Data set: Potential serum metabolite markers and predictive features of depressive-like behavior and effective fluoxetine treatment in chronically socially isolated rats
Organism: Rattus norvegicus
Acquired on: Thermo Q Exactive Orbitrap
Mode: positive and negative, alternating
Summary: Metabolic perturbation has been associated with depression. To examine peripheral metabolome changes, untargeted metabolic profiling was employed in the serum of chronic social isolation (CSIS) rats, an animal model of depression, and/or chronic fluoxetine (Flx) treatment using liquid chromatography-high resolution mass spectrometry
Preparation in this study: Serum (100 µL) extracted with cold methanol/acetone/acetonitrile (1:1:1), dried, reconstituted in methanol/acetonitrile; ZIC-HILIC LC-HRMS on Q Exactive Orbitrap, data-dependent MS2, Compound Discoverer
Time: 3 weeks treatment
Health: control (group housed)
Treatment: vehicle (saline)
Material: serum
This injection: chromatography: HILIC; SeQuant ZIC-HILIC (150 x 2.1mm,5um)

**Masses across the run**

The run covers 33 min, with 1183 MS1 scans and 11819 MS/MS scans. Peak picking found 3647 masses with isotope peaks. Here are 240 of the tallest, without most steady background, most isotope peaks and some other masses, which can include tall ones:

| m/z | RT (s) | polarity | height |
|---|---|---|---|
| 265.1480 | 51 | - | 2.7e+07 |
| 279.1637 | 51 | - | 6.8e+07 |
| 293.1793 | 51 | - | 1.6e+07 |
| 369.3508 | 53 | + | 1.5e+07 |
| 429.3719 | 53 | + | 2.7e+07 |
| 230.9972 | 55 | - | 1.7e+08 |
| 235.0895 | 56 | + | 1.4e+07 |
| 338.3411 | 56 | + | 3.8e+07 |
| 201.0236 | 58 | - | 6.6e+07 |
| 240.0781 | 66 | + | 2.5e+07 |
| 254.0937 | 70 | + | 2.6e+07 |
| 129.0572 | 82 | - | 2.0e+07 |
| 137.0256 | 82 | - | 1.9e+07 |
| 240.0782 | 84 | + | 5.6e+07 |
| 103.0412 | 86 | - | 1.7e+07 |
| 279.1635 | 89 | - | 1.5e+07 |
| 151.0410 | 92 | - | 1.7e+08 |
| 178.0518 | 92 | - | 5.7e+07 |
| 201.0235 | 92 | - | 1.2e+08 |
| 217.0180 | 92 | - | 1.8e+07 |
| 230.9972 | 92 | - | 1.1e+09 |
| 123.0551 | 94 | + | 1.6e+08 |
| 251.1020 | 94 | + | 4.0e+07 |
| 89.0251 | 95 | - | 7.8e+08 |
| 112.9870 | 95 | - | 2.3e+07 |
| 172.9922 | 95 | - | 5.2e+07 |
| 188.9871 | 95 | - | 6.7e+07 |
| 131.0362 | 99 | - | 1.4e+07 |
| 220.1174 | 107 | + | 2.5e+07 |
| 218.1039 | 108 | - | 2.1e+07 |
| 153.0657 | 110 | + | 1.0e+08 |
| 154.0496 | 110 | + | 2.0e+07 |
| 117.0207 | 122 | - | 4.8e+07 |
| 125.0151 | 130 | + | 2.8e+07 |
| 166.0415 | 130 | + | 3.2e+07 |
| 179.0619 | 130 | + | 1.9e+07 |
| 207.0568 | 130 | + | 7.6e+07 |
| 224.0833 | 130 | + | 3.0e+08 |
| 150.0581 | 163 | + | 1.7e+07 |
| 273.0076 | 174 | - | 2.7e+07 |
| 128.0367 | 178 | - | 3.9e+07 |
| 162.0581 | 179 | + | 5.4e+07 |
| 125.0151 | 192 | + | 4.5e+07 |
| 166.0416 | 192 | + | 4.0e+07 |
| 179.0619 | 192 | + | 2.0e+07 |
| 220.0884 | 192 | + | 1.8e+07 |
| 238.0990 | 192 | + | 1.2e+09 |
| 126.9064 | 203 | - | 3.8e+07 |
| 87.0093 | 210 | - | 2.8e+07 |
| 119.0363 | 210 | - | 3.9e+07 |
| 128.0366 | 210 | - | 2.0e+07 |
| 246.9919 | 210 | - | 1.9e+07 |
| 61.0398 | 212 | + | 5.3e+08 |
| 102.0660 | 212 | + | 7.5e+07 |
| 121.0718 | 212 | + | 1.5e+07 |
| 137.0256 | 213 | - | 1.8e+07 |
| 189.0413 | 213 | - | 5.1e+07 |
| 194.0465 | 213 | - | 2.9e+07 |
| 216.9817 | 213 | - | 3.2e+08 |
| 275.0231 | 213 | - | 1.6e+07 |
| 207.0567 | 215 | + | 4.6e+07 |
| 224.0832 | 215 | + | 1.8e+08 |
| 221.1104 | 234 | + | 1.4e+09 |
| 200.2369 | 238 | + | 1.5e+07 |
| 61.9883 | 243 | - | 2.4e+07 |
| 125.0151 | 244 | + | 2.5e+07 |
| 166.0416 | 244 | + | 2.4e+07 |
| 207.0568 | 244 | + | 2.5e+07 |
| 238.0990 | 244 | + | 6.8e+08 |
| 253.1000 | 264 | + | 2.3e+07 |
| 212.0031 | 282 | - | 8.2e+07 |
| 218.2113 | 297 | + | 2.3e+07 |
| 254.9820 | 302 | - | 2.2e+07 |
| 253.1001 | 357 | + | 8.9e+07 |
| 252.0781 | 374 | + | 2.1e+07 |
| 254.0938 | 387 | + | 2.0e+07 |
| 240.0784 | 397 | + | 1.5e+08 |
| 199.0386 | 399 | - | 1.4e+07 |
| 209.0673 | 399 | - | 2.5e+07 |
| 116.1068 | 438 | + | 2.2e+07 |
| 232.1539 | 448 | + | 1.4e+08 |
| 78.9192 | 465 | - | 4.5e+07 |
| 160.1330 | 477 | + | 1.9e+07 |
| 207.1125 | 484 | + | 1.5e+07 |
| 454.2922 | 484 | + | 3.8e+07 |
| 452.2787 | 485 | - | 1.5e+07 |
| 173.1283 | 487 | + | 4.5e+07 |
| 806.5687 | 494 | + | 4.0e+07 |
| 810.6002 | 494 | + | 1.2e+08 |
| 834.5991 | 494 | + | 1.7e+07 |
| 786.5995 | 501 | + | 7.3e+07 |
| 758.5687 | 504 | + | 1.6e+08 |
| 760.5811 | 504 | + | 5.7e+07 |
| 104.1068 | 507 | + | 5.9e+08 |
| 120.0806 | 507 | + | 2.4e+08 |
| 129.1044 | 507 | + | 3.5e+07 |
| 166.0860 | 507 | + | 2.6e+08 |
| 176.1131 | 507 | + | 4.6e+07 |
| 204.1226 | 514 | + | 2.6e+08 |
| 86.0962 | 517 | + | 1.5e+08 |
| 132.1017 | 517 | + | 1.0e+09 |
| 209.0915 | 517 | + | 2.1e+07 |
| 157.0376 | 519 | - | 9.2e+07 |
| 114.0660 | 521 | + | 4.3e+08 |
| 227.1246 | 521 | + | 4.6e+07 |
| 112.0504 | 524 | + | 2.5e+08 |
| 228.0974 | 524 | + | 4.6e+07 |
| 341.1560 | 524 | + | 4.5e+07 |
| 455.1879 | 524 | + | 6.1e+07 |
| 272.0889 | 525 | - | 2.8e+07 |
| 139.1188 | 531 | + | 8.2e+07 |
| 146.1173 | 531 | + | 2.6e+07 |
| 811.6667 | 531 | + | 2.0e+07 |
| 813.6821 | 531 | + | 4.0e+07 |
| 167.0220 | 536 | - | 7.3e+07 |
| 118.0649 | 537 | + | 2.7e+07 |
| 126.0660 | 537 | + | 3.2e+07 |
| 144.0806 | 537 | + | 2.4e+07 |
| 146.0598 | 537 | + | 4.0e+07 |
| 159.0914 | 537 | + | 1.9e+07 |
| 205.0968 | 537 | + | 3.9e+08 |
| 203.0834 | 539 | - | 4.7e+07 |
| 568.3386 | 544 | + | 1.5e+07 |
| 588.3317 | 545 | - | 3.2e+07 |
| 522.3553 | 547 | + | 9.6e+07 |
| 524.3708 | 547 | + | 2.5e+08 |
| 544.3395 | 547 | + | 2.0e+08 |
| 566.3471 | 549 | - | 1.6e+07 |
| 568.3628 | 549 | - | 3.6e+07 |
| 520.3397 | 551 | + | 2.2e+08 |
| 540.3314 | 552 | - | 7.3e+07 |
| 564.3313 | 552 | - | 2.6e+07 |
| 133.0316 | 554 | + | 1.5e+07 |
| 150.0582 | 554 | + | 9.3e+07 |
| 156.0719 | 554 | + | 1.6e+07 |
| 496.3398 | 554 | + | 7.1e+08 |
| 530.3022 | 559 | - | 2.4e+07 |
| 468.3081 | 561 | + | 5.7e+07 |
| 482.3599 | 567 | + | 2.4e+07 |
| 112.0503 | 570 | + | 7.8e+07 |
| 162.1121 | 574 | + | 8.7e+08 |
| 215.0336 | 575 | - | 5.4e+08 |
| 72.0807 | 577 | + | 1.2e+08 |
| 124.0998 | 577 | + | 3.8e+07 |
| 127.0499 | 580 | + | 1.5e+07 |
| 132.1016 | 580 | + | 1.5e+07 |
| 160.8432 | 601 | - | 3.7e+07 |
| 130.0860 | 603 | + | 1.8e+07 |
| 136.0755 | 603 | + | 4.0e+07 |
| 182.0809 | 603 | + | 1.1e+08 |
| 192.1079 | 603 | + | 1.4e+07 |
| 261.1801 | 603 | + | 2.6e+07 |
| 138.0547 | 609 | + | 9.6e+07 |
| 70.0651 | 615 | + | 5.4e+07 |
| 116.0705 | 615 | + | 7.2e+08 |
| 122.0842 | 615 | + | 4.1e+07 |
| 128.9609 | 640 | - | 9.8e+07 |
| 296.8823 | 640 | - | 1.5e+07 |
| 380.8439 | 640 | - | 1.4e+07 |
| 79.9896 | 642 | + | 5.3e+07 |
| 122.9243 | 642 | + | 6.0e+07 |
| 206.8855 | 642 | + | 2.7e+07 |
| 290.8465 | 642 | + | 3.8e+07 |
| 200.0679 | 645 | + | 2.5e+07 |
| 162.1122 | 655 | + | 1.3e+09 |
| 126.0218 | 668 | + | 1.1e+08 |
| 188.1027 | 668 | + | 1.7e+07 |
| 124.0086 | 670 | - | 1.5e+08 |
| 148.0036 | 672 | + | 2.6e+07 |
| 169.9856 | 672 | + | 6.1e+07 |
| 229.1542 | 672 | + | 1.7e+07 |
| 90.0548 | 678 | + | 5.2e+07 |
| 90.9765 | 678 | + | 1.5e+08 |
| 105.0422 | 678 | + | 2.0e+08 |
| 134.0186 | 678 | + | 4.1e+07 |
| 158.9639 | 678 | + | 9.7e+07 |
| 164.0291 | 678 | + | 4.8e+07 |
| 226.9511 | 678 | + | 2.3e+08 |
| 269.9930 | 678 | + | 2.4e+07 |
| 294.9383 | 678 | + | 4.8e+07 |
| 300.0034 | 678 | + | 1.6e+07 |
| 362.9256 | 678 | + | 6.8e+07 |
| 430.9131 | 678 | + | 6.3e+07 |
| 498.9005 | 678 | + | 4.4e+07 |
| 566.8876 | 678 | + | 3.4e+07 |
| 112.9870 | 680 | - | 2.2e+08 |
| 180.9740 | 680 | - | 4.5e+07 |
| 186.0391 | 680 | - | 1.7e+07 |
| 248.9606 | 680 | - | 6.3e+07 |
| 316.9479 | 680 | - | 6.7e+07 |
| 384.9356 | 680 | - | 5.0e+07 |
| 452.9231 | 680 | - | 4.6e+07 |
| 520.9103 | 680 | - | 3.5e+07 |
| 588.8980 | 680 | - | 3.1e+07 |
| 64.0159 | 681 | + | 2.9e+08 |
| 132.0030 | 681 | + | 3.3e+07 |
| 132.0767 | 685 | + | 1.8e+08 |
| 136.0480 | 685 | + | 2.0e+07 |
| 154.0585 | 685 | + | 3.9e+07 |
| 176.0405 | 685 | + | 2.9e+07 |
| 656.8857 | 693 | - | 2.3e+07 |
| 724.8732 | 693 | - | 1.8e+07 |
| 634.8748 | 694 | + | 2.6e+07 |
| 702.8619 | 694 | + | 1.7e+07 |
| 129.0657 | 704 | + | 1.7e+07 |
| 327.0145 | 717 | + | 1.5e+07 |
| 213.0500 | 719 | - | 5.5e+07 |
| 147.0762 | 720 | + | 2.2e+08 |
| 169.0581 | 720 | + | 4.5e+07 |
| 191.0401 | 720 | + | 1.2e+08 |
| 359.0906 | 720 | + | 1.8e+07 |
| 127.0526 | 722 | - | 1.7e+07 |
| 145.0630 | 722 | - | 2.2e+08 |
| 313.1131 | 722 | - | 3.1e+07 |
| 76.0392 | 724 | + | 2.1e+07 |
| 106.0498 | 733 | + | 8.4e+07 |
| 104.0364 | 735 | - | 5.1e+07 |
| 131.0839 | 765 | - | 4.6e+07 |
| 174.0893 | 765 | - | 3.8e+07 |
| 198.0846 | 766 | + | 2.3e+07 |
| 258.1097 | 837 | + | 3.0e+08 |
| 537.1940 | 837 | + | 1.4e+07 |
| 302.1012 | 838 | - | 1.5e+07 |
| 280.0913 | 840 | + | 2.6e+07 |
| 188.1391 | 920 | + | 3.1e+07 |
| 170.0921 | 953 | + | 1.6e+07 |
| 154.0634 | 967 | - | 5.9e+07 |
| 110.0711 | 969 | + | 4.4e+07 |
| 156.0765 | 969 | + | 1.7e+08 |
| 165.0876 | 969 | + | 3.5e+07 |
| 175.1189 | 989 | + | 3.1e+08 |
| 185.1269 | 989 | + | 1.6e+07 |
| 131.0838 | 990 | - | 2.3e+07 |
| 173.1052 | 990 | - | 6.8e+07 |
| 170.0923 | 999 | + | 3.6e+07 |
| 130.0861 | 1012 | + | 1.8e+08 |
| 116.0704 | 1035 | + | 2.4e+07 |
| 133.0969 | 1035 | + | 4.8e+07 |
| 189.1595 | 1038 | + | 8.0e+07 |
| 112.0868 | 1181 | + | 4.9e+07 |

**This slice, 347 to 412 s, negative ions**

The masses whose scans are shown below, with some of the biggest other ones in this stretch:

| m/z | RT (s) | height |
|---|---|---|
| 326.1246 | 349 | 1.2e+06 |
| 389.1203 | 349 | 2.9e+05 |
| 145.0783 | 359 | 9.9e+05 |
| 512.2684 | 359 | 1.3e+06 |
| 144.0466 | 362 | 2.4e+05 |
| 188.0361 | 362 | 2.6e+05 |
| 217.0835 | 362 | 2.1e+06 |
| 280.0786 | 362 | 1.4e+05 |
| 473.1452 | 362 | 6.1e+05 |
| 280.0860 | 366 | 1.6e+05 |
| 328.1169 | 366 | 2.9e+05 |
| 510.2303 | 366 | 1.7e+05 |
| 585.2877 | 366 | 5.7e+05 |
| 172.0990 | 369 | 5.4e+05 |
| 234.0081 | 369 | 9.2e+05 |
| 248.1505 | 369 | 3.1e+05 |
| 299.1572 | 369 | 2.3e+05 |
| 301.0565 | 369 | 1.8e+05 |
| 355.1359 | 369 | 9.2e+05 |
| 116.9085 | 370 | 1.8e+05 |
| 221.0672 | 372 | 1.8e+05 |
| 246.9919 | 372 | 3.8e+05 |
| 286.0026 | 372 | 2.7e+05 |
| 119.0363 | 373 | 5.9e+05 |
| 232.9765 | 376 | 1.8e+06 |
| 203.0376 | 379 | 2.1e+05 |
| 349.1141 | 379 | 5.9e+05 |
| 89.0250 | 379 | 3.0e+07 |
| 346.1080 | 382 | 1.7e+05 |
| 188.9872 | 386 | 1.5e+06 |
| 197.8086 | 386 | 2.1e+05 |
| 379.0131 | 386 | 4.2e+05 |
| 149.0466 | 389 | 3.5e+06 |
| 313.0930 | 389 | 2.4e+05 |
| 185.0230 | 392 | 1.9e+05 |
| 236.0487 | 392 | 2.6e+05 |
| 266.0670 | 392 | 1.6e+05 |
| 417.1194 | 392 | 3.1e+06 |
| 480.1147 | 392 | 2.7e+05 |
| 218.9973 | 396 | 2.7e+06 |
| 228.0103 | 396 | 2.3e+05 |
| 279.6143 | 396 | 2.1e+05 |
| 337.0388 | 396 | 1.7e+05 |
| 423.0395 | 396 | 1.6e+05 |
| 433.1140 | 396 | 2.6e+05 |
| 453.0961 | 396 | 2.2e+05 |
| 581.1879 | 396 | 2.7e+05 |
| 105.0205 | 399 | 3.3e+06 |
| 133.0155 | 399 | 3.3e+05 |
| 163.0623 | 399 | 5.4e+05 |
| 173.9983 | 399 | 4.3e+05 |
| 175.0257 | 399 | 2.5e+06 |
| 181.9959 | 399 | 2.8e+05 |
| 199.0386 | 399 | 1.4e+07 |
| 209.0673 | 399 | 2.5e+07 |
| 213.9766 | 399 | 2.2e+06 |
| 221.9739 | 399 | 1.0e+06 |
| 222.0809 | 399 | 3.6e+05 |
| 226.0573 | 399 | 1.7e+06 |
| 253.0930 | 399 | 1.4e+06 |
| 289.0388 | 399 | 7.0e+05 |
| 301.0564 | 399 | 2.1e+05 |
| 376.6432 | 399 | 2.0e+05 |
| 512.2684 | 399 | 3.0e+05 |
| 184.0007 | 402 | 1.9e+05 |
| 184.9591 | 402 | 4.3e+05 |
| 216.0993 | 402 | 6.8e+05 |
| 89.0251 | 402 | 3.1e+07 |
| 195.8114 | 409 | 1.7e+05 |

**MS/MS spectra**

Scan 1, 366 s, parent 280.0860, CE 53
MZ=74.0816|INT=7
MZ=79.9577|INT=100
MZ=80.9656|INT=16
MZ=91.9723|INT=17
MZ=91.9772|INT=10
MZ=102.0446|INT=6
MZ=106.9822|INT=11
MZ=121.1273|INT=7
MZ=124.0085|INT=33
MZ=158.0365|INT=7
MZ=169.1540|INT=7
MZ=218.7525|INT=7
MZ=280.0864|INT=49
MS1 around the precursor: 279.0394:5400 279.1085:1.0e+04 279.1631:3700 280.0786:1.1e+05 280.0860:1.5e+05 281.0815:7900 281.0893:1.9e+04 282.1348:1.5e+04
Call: Probably not a sample metabolite as such: calcium adduct ion, CaC12H18NO4-.

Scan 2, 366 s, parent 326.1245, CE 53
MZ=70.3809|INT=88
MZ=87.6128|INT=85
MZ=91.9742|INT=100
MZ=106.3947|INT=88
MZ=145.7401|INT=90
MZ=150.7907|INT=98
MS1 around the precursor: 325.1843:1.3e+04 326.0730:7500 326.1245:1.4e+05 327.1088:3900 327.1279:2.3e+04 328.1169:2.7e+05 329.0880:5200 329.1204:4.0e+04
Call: Best ion formula, uncertain: C15H20NO7-. This scan alone may not settle the call. Some main peaks are unassigned, so the spectrum may be mixed.

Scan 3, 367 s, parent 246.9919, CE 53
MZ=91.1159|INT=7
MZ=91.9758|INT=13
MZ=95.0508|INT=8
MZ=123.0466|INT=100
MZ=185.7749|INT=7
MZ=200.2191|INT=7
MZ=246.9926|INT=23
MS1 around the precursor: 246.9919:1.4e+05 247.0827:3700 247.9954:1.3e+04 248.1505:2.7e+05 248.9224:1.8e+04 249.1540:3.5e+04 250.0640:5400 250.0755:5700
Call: C8H7O7S-; most likely C8H8O7S as [M-H]-. No structure assigned. Likely class: Organic sulfuric acids and derivatives. This scan alone may not settle the call.
Structure candidates for C8H8O7S [M-H]-, most likely first:
- 2-[4-hydroxy-3-(sulfooxy)phenyl]acetic acid, O=C(O)Cc1ccc(O)c(OS(=O)(=O)O)c1, p=0.11
- Sulfonyloxydihydroxyphenylacetic acid, O=C(O)Cc1ccc(OS(=O)(=O)O)c(O)c1, p=0.08
- something else, p=0.81

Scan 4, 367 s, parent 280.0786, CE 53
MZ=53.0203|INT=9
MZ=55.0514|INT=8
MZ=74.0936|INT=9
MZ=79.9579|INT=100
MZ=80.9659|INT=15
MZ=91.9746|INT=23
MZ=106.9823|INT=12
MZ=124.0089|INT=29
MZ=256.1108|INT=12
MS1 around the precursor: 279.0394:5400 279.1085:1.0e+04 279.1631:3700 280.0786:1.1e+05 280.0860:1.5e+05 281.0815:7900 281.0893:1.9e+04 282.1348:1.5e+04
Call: Probably not a sample metabolite as such: calcium adduct ion, CaC13H19NOCl-. The spectrum may be mixed.

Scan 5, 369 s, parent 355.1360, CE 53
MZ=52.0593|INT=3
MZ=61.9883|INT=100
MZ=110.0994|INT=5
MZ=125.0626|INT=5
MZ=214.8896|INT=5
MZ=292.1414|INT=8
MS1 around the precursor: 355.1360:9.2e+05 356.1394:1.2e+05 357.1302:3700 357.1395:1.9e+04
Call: Ranked ion formulas (unconfirmed): C12H23N2O10- 0.10.

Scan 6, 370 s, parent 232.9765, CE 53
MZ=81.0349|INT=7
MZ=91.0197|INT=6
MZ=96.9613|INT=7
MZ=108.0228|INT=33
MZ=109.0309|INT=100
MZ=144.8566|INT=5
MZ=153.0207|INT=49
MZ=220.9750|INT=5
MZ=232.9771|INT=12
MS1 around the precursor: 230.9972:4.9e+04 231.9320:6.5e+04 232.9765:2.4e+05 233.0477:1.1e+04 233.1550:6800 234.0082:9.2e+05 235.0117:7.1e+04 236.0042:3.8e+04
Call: Losses from the precursor: SO3 to 153.0207. Composition C7H5O7S-; not identified further.

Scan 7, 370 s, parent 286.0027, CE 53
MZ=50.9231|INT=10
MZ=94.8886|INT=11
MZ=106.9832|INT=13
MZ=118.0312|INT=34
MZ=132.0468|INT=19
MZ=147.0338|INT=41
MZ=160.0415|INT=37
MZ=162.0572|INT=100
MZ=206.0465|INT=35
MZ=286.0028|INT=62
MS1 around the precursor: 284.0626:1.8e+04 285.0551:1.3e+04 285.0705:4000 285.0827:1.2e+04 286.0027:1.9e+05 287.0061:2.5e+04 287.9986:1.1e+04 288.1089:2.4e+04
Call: Losses from the precursor: SO3 to 206.0465. Peaks explained: 162.0572 C9H8NO2-, 160.0415 C9H6NO2-. C10H8NO7S-; most likely C10H9NO7S as [M-H]-. No structure assigned.
Structure candidates for C10H9NO7S [M-H]-, most likely first:
- O=C(O)CC1C(=O)Nc2ccc(OS(=O)(=O)O)cc21 (in silico), p=0.14
- something else, p=0.86

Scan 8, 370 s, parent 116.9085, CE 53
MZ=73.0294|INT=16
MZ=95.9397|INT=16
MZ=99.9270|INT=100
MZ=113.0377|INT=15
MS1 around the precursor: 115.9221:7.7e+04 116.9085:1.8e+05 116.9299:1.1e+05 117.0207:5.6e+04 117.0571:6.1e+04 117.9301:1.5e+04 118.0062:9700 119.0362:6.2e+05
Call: Likely inorganic or metal-containing ion. The spectrum may be mixed.

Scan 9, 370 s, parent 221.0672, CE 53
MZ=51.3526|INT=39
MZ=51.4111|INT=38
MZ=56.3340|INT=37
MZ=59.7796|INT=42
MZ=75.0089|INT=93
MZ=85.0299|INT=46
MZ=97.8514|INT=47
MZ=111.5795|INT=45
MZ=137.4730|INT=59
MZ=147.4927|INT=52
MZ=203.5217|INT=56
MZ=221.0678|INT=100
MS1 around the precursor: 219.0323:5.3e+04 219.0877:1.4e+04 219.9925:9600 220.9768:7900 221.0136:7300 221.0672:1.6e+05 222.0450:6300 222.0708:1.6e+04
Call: Losses from the precursor: C6H10O4 to 75.0089. Best ion formula, uncertain: C8H13O7-. This scan alone may not settle the call. Some main peaks are unassigned, so the spectrum may be mixed.

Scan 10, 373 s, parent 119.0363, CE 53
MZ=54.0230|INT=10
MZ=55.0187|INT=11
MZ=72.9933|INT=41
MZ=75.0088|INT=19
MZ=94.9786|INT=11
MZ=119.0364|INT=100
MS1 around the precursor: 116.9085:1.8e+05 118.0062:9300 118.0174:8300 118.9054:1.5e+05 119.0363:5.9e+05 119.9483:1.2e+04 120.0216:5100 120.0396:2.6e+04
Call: Best ion formula, uncertain: C5H3N4-.

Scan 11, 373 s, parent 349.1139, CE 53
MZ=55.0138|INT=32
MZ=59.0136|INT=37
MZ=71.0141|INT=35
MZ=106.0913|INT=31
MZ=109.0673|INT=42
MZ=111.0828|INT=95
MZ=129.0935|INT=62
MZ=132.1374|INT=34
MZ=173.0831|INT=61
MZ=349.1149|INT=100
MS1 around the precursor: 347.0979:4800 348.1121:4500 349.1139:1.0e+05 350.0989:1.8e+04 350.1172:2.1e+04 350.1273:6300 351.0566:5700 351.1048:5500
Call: Losses from the precursor: C6H8O6 to 173.0831. Best ion formula, uncertain: C14H21O10-. This scan alone may not settle the call.
Structure candidates for C14H22O10 [M-H]-, most likely first:
- CC(=O)OCC1OC=CC(OC2OC(CO)C(O)C(O)C2O)C1O, p=0.17
- something else, p=0.83

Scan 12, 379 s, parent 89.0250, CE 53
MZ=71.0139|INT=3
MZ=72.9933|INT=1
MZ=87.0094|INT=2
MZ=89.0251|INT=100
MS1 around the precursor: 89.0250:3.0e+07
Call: Losses from the precursor: H2O to 71.0139. C3H5O3-; most likely C3H6O3 as [M-H]-. No structure assigned.
Structure candidates for C3H6O3 [M-H]-, most likely first:
- Lactic acid, CC(O)C(=O)O, p=0.12
- 1,1-dihydroxypropan-2-one, CC(=O)C(O)O, p=0.08
- Dihydroxyacetone, O=C(CO)CO, p=0.06
- prop-2-ene-1,1,2-triol, C=C(O)C(O)O, p=0.05
- 3,3-dihydroxypropanal, O=CCC(O)O, p=0.04
- something else, p=0.65

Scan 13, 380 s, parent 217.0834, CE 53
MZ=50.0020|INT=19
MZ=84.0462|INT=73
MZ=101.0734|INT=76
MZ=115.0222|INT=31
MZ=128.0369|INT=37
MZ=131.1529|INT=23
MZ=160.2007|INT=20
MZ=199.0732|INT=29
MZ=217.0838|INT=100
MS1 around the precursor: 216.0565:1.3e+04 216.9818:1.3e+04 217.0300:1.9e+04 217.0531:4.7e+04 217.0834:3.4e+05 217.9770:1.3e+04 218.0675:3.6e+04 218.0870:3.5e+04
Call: Losses from the precursor: H2O to 199.0732. Best ion formula, uncertain: C8H13N2O5-. This scan alone may not settle the call.

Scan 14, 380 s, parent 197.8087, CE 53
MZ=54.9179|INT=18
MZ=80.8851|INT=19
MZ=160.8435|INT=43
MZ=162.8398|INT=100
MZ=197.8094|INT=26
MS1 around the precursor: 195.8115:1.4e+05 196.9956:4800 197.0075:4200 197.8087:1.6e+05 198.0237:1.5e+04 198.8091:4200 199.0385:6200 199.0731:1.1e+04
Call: Likely inorganic or metal-containing ion.

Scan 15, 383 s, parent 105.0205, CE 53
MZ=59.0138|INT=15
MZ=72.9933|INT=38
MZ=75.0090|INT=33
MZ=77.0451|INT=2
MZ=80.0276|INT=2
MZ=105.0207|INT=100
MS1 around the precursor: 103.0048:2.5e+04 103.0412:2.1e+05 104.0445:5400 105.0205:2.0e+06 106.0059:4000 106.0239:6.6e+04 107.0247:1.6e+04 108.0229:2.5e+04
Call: Not annotated.

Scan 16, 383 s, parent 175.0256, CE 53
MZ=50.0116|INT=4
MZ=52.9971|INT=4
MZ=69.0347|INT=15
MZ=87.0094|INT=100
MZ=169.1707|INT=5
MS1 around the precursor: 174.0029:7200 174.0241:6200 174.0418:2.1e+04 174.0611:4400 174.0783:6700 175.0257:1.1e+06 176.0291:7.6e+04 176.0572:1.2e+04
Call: The ion at 87.0094 would be the monomer if this is a proton-bound dimer.

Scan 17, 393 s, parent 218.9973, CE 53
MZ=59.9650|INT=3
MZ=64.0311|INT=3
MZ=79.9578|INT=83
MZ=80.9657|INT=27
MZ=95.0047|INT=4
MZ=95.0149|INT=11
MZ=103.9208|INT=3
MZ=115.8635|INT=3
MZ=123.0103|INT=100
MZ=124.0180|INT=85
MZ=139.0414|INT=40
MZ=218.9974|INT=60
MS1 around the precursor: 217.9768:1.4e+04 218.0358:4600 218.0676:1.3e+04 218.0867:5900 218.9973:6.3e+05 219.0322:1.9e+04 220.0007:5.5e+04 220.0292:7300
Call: Losses from the precursor: SO3 to 139.0414. C7H7O6S-; most likely C7H8O6S as [M-H]-. No structure assigned. Likely class: Organic sulfuric acids and derivatives.
Structure candidates for C7H8O6S [M-H]-, most likely first:
- (4-hydroxy-2-methoxyphenyl) hydrogen sulfate, COc1cc(O)ccc1OS(=O)(=O)O, p=0.14
- COc1cc(OS(=O)(=O)O)ccc1O (in silico), p=0.09
- something else, p=0.77

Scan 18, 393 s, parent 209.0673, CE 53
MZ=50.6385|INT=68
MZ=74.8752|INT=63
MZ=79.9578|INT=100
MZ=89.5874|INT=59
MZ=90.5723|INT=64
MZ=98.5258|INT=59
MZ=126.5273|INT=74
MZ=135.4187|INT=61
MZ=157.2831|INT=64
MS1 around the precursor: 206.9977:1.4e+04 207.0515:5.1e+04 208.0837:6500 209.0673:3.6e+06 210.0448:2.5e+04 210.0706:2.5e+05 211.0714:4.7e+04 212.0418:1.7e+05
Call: Best ion formula, uncertain: C7H13O7-. Another ion of the same compound would help confirm this. Some main peaks are unassigned, so the spectrum may be mixed.

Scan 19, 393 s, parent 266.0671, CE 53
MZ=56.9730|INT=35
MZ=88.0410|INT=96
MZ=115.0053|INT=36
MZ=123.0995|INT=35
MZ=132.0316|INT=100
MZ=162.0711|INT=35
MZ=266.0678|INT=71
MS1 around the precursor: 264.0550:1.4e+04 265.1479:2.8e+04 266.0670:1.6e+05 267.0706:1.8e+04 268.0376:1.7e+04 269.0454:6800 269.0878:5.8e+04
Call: C12H12NO6-; most likely C12H13NO6 as [M-H]-. No structure assigned. This scan alone may not settle the call.
Structure candidates for C12H13NO6 [M-H]-, most likely first:
- 2-[(2-phenoxyacetyl)amino]butanedioic acid, O=C(O)CC(NC(=O)COc1ccccc1)C(=O)O, p=0.12
- 2-[[2-(4-hydroxyphenyl)acetyl]amino]butanedioic acid, O=C(O)CC(NC(=O)Cc1ccc(O)cc1)C(=O)O (in silico), p=0.07
- something else, p=0.81

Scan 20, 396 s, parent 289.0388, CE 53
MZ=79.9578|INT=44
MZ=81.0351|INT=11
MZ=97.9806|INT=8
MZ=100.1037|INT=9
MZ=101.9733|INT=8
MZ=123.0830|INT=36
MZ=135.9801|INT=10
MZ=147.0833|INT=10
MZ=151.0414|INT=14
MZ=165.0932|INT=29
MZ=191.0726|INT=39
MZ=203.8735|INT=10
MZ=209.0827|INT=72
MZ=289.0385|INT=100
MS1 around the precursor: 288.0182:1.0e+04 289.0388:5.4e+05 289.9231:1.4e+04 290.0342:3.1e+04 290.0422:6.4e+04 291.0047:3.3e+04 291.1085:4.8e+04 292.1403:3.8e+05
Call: Losses from the precursor: SO3 to 209.0827. C11H13O7S-; most likely C11H14O7S as [M-H]-. No structure assigned.

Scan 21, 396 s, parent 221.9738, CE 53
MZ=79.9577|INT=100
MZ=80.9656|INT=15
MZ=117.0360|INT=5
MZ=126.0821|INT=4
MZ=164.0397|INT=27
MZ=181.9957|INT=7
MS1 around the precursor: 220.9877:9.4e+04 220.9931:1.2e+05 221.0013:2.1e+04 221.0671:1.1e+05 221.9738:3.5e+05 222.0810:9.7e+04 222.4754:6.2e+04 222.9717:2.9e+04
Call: Likely multiply charged ion. Another ion of the same compound would help confirm this.

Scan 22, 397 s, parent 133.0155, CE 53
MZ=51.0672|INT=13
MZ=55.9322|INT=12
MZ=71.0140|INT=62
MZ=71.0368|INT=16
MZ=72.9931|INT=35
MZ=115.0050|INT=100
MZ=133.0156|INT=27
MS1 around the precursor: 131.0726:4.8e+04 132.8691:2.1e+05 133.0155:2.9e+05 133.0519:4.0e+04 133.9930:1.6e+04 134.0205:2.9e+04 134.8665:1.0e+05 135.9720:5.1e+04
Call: Losses from the precursor: H2O to 115.0050.

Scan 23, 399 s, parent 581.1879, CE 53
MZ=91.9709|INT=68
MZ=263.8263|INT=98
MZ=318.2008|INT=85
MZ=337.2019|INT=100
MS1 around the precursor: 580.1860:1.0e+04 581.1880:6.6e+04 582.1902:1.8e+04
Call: Best ion formula, uncertain: C27H33O14-. This scan alone may not settle the call.

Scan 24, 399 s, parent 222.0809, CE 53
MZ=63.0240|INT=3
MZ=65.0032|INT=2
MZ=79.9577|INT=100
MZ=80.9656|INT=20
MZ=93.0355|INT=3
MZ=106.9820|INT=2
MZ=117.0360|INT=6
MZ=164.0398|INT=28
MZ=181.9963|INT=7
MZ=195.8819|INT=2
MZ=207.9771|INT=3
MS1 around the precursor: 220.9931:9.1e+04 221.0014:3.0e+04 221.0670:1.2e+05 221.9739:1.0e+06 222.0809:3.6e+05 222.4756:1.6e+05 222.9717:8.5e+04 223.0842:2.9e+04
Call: Probably not a sample metabolite as such: calcium adduct ion, CaC10H16NO2-. The spectrum may be mixed.

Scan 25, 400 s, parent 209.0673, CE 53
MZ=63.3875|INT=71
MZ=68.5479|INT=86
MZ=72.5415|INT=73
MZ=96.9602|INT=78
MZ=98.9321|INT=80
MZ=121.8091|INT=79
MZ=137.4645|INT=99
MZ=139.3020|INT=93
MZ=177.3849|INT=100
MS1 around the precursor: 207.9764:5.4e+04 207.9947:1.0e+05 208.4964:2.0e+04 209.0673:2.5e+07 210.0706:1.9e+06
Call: Best ion formula, uncertain: C7H13O7-. Another ion of the same compound would help confirm this. Some main peaks are unassigned, so the spectrum may be mixed.

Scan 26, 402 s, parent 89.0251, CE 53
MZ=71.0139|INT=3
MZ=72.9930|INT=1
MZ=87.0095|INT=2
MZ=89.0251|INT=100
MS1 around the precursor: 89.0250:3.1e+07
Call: Losses from the precursor: H2O to 71.0139. C3H5O3-; most likely C3H6O3 as [M-H]-. No structure assigned.
Structure candidates for C3H6O3 [M-H]-, most likely first:
- Lactic acid, CC(O)C(=O)O, p=0.12
- 1,1-dihydroxypropan-2-one, CC(=O)C(O)O, p=0.08
- Dihydroxyacetone, O=C(CO)CO, p=0.06
- prop-2-ene-1,1,2-triol, C=C(O)C(O)O, p=0.05
- 3,3-dihydroxypropanal, O=CCC(O)O, p=0.04
- something else, p=0.65

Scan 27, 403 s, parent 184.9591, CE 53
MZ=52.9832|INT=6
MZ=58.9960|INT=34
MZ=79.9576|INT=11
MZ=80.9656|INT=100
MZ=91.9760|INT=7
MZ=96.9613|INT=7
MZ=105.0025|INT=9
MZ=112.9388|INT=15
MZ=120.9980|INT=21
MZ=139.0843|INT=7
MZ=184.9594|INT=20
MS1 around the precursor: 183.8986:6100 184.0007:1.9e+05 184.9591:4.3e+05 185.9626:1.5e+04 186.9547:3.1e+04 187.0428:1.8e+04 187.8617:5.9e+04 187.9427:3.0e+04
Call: Assigned product ions: 80.9656 HO3S-, 58.9960 C2H3S-. Tentatively 2-sulfosulfanylpropanoic acid, CC(SS(=O)(=O)O)C(=O)O (C3H6O5S2, [M-H]-). Likely class: Carboxylic acids and derivatives.
Structure candidates for C3H6O5S2 [M-H]-, most likely first:
- 2-sulfosulfanylpropanoic acid, CC(SS(=O)(=O)O)C(=O)O, p=0.55
- something else, p=0.45

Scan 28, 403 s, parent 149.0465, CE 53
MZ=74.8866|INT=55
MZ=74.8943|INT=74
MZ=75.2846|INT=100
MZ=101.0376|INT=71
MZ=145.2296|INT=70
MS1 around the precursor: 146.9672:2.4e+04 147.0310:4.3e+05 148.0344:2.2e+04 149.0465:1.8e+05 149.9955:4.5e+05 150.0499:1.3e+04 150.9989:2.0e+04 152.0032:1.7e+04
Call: Best ion formula, uncertain: C6H5N4O-. Some main peaks are unassigned, so the spectrum may be mixed.

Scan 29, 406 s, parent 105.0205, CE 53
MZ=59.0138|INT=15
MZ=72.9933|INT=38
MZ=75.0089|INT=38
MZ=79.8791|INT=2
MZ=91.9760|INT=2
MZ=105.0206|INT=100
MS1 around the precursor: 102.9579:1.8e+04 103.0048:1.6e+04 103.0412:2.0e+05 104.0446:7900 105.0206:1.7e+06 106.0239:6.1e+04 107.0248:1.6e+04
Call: Unknown.

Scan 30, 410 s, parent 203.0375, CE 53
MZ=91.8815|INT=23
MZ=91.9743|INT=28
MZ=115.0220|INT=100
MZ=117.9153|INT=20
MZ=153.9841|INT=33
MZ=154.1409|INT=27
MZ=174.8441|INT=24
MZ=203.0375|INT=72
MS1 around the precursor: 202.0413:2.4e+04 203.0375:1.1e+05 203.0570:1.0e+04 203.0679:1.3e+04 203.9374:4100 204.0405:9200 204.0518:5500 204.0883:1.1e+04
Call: Likely inorganic or metal-containing ion.

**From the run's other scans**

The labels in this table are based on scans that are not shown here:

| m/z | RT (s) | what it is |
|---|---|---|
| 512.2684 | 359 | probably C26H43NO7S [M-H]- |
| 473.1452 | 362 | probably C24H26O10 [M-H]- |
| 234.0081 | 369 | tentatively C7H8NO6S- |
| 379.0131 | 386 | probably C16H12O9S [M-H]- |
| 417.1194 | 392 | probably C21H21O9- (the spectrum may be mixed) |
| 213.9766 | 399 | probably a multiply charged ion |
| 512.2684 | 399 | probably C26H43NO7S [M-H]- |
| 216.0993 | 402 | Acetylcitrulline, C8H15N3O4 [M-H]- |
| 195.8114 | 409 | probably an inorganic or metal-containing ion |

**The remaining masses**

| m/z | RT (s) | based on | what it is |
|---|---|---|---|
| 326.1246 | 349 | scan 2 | tentatively C15H20NO7- (the spectrum may be mixed) |
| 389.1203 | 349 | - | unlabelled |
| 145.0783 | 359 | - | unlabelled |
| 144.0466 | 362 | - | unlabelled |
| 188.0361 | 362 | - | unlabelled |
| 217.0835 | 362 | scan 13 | tentatively C8H13N2O5- |
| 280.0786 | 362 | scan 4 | probably a calcium adduct ion |
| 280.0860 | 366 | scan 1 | probably a calcium adduct ion |
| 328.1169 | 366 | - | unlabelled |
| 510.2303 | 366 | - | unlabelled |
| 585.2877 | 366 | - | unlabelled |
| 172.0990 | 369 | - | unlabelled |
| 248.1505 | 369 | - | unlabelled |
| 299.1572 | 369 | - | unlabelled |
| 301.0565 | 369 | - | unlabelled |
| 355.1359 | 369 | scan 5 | unlabelled |
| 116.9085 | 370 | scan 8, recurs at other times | probably an inorganic or metal-containing ion (perhaps background, or a peak's tail) |
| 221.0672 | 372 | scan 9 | tentatively C8H13O7- (the spectrum may be mixed) |
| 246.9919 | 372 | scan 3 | probably C8H8O7S [M-H]- |
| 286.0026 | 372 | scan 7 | probably C10H9NO7S [M-H]- |
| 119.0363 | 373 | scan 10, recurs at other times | tentatively C5H3N4- (perhaps background, or a peak's tail) |
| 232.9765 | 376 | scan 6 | probably C7H5O7S- |
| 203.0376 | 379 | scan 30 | probably an inorganic or metal-containing ion |
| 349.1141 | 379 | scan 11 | tentatively C14H21O10- |
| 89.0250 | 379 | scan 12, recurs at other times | probably C3H6O3 [M-H]- (perhaps background, or a peak's tail) |
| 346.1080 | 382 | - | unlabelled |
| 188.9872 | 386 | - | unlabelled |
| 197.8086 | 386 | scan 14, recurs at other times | probably an inorganic or metal-containing ion (perhaps background, or a peak's tail) |
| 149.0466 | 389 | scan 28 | tentatively C6H5N4O- (the spectrum may be mixed) |
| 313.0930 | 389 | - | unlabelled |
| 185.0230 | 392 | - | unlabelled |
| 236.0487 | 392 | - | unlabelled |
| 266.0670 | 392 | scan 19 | probably C12H13NO6 [M-H]- |
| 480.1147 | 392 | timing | probably [M+NO3]- of the molecule that gives 417.1194 (C21H22O9) |
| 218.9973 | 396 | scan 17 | probably C7H8O6S [M-H]- |
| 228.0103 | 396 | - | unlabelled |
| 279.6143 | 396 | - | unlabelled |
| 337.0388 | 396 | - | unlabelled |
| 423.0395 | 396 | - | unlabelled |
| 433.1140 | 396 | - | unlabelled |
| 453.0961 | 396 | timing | probably [M+Cl]- of the molecule that gives 417.1194 (C21H22O9) |
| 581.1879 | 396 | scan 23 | tentatively C27H33O14- |
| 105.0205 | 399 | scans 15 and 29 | unlabelled |
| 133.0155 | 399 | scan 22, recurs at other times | unlabelled (perhaps background, or a peak's tail) |
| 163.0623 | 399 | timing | probably [M-H]- of the molecule that gives 209.0673 (tentatively C6H12O5) |
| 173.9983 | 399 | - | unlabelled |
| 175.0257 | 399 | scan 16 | unlabelled |
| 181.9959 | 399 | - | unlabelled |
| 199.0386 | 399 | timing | probably [M+Cl]- of the molecule that gives 209.0673 (tentatively C6H12O5) |
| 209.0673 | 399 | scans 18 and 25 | tentatively C7H13O7- (the spectrum may be mixed), which with 163.0623, 199.0386 and 226.0573 fits [M+HCOO]- of C6H12O5 |
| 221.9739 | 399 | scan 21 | probably a multiply charged ion |
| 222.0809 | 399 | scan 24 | probably a calcium adduct ion |
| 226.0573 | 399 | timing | probably [M+NO3]- of the molecule that gives 209.0673 (tentatively C6H12O5) |
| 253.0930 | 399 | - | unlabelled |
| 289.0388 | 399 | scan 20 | probably C11H14O7S [M-H]- |
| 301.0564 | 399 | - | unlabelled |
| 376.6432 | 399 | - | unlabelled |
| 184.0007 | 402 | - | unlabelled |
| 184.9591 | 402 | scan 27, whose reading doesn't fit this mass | unlabelled |
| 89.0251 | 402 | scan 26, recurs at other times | probably C3H6O3 [M-H]- (perhaps background, or a peak's tail) |

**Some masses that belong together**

- At 392 s, 3 masses probably come from one molecule, C21H22O9: 417.1194 [M-H]-, 453.0961 [M+Cl]- and 480.1147 [M+NO3]-.
- At 399 s, 4 masses probably come from one molecule, C6H12O5: 209.0673 [M+HCOO]-, 163.0623 [M-H]-, 199.0386 [M+Cl]- and 226.0573 [M+NO3]-.